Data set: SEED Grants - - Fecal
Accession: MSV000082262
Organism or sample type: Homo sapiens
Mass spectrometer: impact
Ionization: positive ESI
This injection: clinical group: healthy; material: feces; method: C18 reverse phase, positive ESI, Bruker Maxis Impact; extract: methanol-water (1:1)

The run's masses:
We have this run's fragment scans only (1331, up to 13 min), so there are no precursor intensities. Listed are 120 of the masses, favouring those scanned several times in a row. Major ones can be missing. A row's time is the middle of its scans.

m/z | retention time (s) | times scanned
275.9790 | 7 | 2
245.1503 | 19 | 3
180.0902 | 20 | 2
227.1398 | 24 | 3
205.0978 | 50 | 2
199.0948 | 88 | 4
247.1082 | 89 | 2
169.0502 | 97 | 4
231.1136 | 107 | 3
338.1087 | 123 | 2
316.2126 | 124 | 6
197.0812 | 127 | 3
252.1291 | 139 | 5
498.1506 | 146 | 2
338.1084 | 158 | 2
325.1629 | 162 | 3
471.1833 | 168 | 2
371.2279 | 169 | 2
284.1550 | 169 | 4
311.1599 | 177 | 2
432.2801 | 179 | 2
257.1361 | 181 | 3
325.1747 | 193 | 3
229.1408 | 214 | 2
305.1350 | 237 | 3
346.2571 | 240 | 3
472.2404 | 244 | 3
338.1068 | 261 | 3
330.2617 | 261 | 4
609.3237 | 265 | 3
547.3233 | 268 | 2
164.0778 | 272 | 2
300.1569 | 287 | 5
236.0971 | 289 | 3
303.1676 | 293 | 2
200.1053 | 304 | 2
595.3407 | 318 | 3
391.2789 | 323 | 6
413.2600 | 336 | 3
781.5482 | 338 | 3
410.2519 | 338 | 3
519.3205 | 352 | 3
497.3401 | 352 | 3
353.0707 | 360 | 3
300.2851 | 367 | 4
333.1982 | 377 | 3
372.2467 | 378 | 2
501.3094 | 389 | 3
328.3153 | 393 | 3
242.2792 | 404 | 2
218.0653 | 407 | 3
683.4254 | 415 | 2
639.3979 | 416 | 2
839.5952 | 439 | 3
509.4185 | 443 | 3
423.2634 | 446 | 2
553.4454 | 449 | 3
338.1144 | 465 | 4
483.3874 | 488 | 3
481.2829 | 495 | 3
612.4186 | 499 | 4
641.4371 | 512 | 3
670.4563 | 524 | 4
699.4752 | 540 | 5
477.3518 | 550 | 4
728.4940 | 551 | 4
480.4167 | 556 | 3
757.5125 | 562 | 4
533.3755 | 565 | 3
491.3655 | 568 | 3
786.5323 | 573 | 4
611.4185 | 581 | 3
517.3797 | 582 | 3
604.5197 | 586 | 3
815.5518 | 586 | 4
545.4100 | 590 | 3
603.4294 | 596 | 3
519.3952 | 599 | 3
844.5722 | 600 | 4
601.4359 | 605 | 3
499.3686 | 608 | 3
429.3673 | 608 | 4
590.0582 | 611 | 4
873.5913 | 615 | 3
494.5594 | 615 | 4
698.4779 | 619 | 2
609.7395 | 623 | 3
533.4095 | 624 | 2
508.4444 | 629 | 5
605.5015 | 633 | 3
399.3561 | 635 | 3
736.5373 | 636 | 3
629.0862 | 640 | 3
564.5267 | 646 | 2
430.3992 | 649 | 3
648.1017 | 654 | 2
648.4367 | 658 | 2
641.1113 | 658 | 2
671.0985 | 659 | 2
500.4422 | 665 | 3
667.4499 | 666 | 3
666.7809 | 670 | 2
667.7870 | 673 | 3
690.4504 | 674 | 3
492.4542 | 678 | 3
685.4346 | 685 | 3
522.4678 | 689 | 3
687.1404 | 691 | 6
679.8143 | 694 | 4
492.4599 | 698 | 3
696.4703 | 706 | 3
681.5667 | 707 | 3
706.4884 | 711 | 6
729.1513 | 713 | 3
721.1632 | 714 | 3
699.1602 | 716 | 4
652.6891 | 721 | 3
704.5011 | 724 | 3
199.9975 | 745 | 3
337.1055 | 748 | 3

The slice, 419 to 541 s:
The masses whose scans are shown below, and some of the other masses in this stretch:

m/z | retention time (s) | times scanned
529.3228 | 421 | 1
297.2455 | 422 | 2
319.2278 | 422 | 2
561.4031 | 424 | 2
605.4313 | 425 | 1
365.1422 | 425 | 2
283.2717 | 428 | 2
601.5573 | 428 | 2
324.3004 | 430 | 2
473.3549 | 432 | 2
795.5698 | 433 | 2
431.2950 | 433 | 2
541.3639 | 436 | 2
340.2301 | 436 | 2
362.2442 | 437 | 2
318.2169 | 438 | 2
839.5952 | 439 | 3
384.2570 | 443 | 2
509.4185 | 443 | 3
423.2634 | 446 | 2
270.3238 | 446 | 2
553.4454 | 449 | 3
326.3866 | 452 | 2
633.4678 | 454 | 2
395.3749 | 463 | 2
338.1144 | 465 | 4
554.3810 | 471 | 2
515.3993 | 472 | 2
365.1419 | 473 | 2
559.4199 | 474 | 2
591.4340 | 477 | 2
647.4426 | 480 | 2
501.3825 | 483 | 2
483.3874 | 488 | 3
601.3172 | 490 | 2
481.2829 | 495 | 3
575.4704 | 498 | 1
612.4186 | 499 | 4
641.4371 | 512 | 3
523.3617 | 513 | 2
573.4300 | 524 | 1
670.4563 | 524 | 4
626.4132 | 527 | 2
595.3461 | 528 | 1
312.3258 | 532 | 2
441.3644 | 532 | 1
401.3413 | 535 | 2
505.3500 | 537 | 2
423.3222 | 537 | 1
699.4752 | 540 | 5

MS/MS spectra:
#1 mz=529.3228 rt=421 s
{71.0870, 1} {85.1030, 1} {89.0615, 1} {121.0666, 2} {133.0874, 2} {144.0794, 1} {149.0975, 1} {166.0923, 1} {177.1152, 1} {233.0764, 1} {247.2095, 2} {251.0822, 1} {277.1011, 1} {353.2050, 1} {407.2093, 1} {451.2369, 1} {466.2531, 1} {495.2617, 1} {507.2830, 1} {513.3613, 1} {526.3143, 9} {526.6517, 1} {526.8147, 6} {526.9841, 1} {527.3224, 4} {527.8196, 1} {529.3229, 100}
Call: Ion formula probably C26H51NaO7P+. Another ion of the same compound would help confirm this.

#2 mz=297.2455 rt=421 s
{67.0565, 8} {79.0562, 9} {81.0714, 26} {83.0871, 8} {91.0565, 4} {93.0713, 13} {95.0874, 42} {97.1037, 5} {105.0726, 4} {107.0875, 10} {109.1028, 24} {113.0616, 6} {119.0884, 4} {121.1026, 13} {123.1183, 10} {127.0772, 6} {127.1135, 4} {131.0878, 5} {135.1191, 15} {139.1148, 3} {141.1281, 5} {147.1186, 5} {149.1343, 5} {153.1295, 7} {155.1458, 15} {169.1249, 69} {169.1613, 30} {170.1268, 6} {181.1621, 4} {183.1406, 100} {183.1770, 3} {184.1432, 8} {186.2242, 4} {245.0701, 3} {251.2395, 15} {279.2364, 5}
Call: Ion formula probably C18H33O3+.
Peak assignments: m/z 251.2395 C17H31O+; m/z 183.1406 C11H19O2+; m/z 169.1613 C11H21O+; m/z 169.1249 C10H17O2+; m/z 153.1295 C10H17O+; m/z 149.1343 C11H17+; m/z 147.1186 C11H15+; m/z 141.1281 C9H17O+; m/z 135.1191 C10H15+; m/z 131.0878 C10H11+; m/z 127.1135 C8H15O+; m/z 127.0772 C7H11O2+; m/z 123.1183 C9H15+; m/z 121.1026 C9H13+; m/z 113.0616 C6H9O2+; m/z 109.1028 C8H13+; m/z 107.0875 C8H11+; m/z 95.0874 C7H11+; m/z 93.0713 C7H9+; m/z 83.0871 C6H11+; m/z 81.0714 C6H9+; m/z 79.0562 C6H7+

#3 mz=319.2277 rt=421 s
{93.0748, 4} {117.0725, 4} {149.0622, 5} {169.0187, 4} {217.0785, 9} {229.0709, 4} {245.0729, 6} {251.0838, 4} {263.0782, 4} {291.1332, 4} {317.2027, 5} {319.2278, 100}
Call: Ion formula probably C20H31O3+. This scan alone may not settle the call.

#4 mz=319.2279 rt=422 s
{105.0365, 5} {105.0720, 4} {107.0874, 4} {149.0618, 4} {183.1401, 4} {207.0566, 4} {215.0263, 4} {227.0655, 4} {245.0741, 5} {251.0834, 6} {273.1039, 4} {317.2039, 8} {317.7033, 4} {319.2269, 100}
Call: Ion formula probably C20H31O3+. This scan alone may not settle the call.

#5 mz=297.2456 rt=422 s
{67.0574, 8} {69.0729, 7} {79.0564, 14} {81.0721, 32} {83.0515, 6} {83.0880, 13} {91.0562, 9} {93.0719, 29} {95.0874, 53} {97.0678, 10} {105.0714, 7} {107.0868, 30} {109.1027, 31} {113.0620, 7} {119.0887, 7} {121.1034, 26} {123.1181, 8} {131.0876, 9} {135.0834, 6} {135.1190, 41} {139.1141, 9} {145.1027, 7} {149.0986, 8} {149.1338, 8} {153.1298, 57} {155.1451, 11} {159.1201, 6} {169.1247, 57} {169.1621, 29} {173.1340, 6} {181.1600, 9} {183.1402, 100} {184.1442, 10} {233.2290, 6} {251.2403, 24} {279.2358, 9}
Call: Composition C18H33O3+; not identified further. This scan alone may not settle the call.
Peak assignments: m/z 279.2358 C18H31O2+; m/z 251.2403 C17H31O+; m/z 233.2290 C17H29+; m/z 183.1402 C11H19O2+; m/z 181.1600 C12H21O+; m/z 169.1247 C10H17O2+; m/z 155.1451 C10H19O+; m/z 153.1298 C10H17O+; m/z 149.1338 C11H17+; m/z 145.1027 C11H13+; m/z 139.1141 C9H15O+; m/z 135.1190 C10H15+; m/z 131.0876 C10H11+; m/z 123.1181 C9H15+; m/z 121.1034 C9H13+; m/z 113.0620 C6H9O2+; m/z 109.1027 C8H13+; m/z 107.0868 C8H11+; m/z 105.0714 C8H9+; m/z 95.0874 C7H11+; m/z 93.0719 C7H9+; m/z 91.0562 C7H7+; m/z 81.0721 C6H9+; m/z 79.0564 C6H7+

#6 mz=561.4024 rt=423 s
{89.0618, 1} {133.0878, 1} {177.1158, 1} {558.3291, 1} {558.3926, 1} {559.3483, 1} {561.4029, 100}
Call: Ion formula probably C28H58NaO9+. This scan alone may not settle the call.

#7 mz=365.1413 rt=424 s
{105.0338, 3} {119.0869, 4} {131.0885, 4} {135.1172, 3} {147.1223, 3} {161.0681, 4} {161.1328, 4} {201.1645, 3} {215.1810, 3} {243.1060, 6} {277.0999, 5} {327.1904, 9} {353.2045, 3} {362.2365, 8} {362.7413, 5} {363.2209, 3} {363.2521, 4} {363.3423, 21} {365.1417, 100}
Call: Ion formula probably C20H22NaO5+. This scan alone may not settle the call.

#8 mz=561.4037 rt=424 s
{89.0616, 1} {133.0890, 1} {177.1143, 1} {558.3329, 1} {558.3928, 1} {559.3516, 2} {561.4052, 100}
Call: Ion formula probably C28H58NaO9+. This scan alone may not settle the call.

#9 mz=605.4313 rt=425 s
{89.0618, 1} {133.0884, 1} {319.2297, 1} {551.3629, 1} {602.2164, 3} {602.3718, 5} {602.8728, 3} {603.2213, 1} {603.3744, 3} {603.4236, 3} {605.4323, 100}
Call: Ion formula probably C30H62NaO10+. This scan alone may not settle the call.

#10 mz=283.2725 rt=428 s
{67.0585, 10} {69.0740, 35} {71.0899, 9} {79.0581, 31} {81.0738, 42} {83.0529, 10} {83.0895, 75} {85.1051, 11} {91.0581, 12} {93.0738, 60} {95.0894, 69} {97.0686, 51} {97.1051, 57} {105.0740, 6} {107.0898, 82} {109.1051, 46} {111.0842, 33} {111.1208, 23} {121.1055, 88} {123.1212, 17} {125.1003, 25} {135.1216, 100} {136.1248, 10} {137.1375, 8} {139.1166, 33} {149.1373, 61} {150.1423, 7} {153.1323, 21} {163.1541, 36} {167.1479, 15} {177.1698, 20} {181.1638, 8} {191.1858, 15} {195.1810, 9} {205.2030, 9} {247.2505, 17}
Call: Mass differences fit 2 H2O to 247.2505. Formula: undetermined. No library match.

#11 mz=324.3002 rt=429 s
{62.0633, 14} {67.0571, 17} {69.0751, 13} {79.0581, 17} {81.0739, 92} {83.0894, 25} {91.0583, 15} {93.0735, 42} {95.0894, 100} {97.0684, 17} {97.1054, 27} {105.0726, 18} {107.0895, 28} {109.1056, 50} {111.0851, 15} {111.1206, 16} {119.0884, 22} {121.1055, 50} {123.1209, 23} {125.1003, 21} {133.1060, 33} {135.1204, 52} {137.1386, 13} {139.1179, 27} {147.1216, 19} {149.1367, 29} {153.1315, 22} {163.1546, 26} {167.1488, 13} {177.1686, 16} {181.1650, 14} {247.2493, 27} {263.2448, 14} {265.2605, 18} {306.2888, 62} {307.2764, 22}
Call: Mass differences fit NH3 to 307.2764, H2O to 306.2888. Formula: undetermined. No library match.

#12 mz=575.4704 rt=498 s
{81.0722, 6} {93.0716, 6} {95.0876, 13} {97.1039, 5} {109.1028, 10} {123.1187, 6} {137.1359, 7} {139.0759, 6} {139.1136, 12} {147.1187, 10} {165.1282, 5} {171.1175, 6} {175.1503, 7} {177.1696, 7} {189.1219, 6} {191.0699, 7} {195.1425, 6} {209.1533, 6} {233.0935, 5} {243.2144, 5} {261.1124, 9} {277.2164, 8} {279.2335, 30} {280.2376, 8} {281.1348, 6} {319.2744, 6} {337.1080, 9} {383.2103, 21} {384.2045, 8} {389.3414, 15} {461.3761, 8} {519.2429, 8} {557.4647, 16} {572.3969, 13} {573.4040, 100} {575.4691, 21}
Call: Mass differences fit H2O to 557.4647. Low-mass fragments fit 123.1187 C9H15+, 109.1028 C8H13+, 95.0876 C7H11+, 93.0716 C7H9+. Formula: undetermined. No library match.

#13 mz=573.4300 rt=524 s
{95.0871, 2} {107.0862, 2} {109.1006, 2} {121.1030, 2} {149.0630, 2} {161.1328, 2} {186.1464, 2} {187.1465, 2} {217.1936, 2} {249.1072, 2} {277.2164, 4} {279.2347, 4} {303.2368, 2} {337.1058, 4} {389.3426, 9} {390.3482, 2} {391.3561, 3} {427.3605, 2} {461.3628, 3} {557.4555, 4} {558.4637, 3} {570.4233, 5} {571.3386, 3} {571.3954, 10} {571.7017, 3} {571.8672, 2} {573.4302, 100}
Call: Low-mass fragments fit 121.1030 C9H13+, 95.0871 C7H11+. Formula: undetermined. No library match.

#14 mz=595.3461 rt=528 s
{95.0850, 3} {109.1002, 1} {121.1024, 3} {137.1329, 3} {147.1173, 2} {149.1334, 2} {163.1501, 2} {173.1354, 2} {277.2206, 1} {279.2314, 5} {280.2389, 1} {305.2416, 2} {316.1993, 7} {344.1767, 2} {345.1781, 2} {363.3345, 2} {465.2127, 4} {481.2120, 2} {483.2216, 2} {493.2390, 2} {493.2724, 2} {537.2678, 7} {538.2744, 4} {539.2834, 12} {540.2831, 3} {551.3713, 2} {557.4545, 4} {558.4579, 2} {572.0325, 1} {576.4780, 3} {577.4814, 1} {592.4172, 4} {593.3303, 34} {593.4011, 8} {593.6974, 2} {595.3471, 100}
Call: Mass differences fit C4H8 to 539.2834. Low-mass fragments fit 121.1024 C9H13+. Formula: undetermined. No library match.

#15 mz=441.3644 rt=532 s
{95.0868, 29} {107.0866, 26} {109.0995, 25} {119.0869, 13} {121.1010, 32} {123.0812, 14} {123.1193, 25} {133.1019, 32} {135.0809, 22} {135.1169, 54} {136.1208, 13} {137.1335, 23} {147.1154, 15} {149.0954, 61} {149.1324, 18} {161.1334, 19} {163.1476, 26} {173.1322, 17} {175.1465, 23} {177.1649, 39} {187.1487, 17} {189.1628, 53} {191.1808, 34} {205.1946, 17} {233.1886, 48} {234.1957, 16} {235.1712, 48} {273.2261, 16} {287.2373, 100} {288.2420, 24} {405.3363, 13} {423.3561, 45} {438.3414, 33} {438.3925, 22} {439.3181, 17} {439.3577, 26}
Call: Mass differences fit H2O to 423.3561. Ranked ion formulas (unconfirmed): C25H49N2O4+ 0.65. The first would be C25H48N2O4 as [M+H]+. Under C25H49N2O4+: fragments: 423.3561 C25H47N2O3+, 287.2373 C15H31N2O3+, 235.1712 C15H23O2+, 205.1946 C15H25+, 191.1808 C14H23+, 189.1628 C14H21+, 187.1487 C14H19+, 177.1649 C13H21+, 175.1465 C8H19N2O2+, 173.1322 C13H17+, 163.1476 C12H19+, 161.1334 C12H17+, 149.1324 C11H17+, 149.0954 C10H13O+, 137.1335 C10H17+, 135.1169 C10H15+, 135.0809 C9H11O+, 133.1019 C10H13+, 123.0812 C8H11O+, 121.1010 C9H13+, 119.0869 C9H11+, 107.0866 C8H11+, 95.0868 C7H11+. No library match.

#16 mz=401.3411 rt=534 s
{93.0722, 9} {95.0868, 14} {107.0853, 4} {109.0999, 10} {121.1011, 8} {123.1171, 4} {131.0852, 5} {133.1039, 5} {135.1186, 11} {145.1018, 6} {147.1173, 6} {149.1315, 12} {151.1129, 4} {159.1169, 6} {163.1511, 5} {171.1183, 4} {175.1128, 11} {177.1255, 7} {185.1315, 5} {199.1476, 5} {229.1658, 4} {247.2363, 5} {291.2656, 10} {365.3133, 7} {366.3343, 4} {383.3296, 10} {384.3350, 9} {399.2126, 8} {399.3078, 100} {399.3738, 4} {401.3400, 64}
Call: Ion formula probably C27H45O2+.

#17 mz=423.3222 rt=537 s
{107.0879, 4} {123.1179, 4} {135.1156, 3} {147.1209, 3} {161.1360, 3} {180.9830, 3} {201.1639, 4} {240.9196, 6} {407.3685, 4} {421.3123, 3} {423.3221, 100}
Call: Ion formula probably C27H44NaO2+. Another ion of the same compound would help confirm this.

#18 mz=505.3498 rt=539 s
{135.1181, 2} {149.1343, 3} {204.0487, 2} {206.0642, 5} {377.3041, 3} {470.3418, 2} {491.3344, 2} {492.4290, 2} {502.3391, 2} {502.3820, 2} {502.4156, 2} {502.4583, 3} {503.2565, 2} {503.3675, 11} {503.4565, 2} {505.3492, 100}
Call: Low-mass fragments fit 149.1343 C11H17+, 135.1181 C10H15+. Formula: undetermined. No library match.

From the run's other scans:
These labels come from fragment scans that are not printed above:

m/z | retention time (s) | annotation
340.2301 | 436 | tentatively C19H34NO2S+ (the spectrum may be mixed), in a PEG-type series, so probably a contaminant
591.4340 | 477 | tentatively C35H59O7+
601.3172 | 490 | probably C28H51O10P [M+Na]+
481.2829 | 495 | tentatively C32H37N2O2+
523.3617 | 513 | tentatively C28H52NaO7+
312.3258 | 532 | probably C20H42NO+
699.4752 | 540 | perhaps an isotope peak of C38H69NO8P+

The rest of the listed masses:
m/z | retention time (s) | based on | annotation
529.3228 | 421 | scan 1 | tentatively C26H51NaO7P+
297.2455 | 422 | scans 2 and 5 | tentatively C18H33O3+
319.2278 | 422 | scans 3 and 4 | tentatively C20H31O3+
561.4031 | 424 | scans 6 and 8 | tentatively C28H58NaO9+
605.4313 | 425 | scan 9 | tentatively C30H62NaO10+
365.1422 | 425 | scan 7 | tentatively C20H22NaO5+
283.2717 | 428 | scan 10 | unknown
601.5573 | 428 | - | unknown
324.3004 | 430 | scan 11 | unknown
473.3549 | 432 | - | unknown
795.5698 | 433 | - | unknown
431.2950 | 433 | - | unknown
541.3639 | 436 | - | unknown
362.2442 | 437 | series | likely a PEG-type polymer or detergent, one of a series 44.026 Da apart in neutral mass
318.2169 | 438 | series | likely a PEG-type polymer or detergent, one of a series 44.026 Da apart in neutral mass
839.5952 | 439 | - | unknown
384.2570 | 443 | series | likely a PEG-type polymer or detergent, one of a series 44.026 Da apart in neutral mass
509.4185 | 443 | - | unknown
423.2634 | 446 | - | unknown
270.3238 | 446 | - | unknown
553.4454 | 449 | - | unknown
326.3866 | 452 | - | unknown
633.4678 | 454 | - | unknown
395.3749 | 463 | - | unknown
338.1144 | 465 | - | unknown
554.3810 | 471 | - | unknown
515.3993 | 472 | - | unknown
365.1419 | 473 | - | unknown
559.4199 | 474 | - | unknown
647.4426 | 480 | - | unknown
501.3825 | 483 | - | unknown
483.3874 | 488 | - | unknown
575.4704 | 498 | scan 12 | unknown
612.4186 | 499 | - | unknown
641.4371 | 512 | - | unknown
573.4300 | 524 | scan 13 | unknown
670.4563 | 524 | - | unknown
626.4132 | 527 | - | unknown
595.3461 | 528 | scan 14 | unknown
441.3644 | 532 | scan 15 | unknown
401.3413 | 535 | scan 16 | tentatively C27H45O2+
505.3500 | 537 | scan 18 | unknown
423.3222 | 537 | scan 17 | tentatively C27H44NaO2+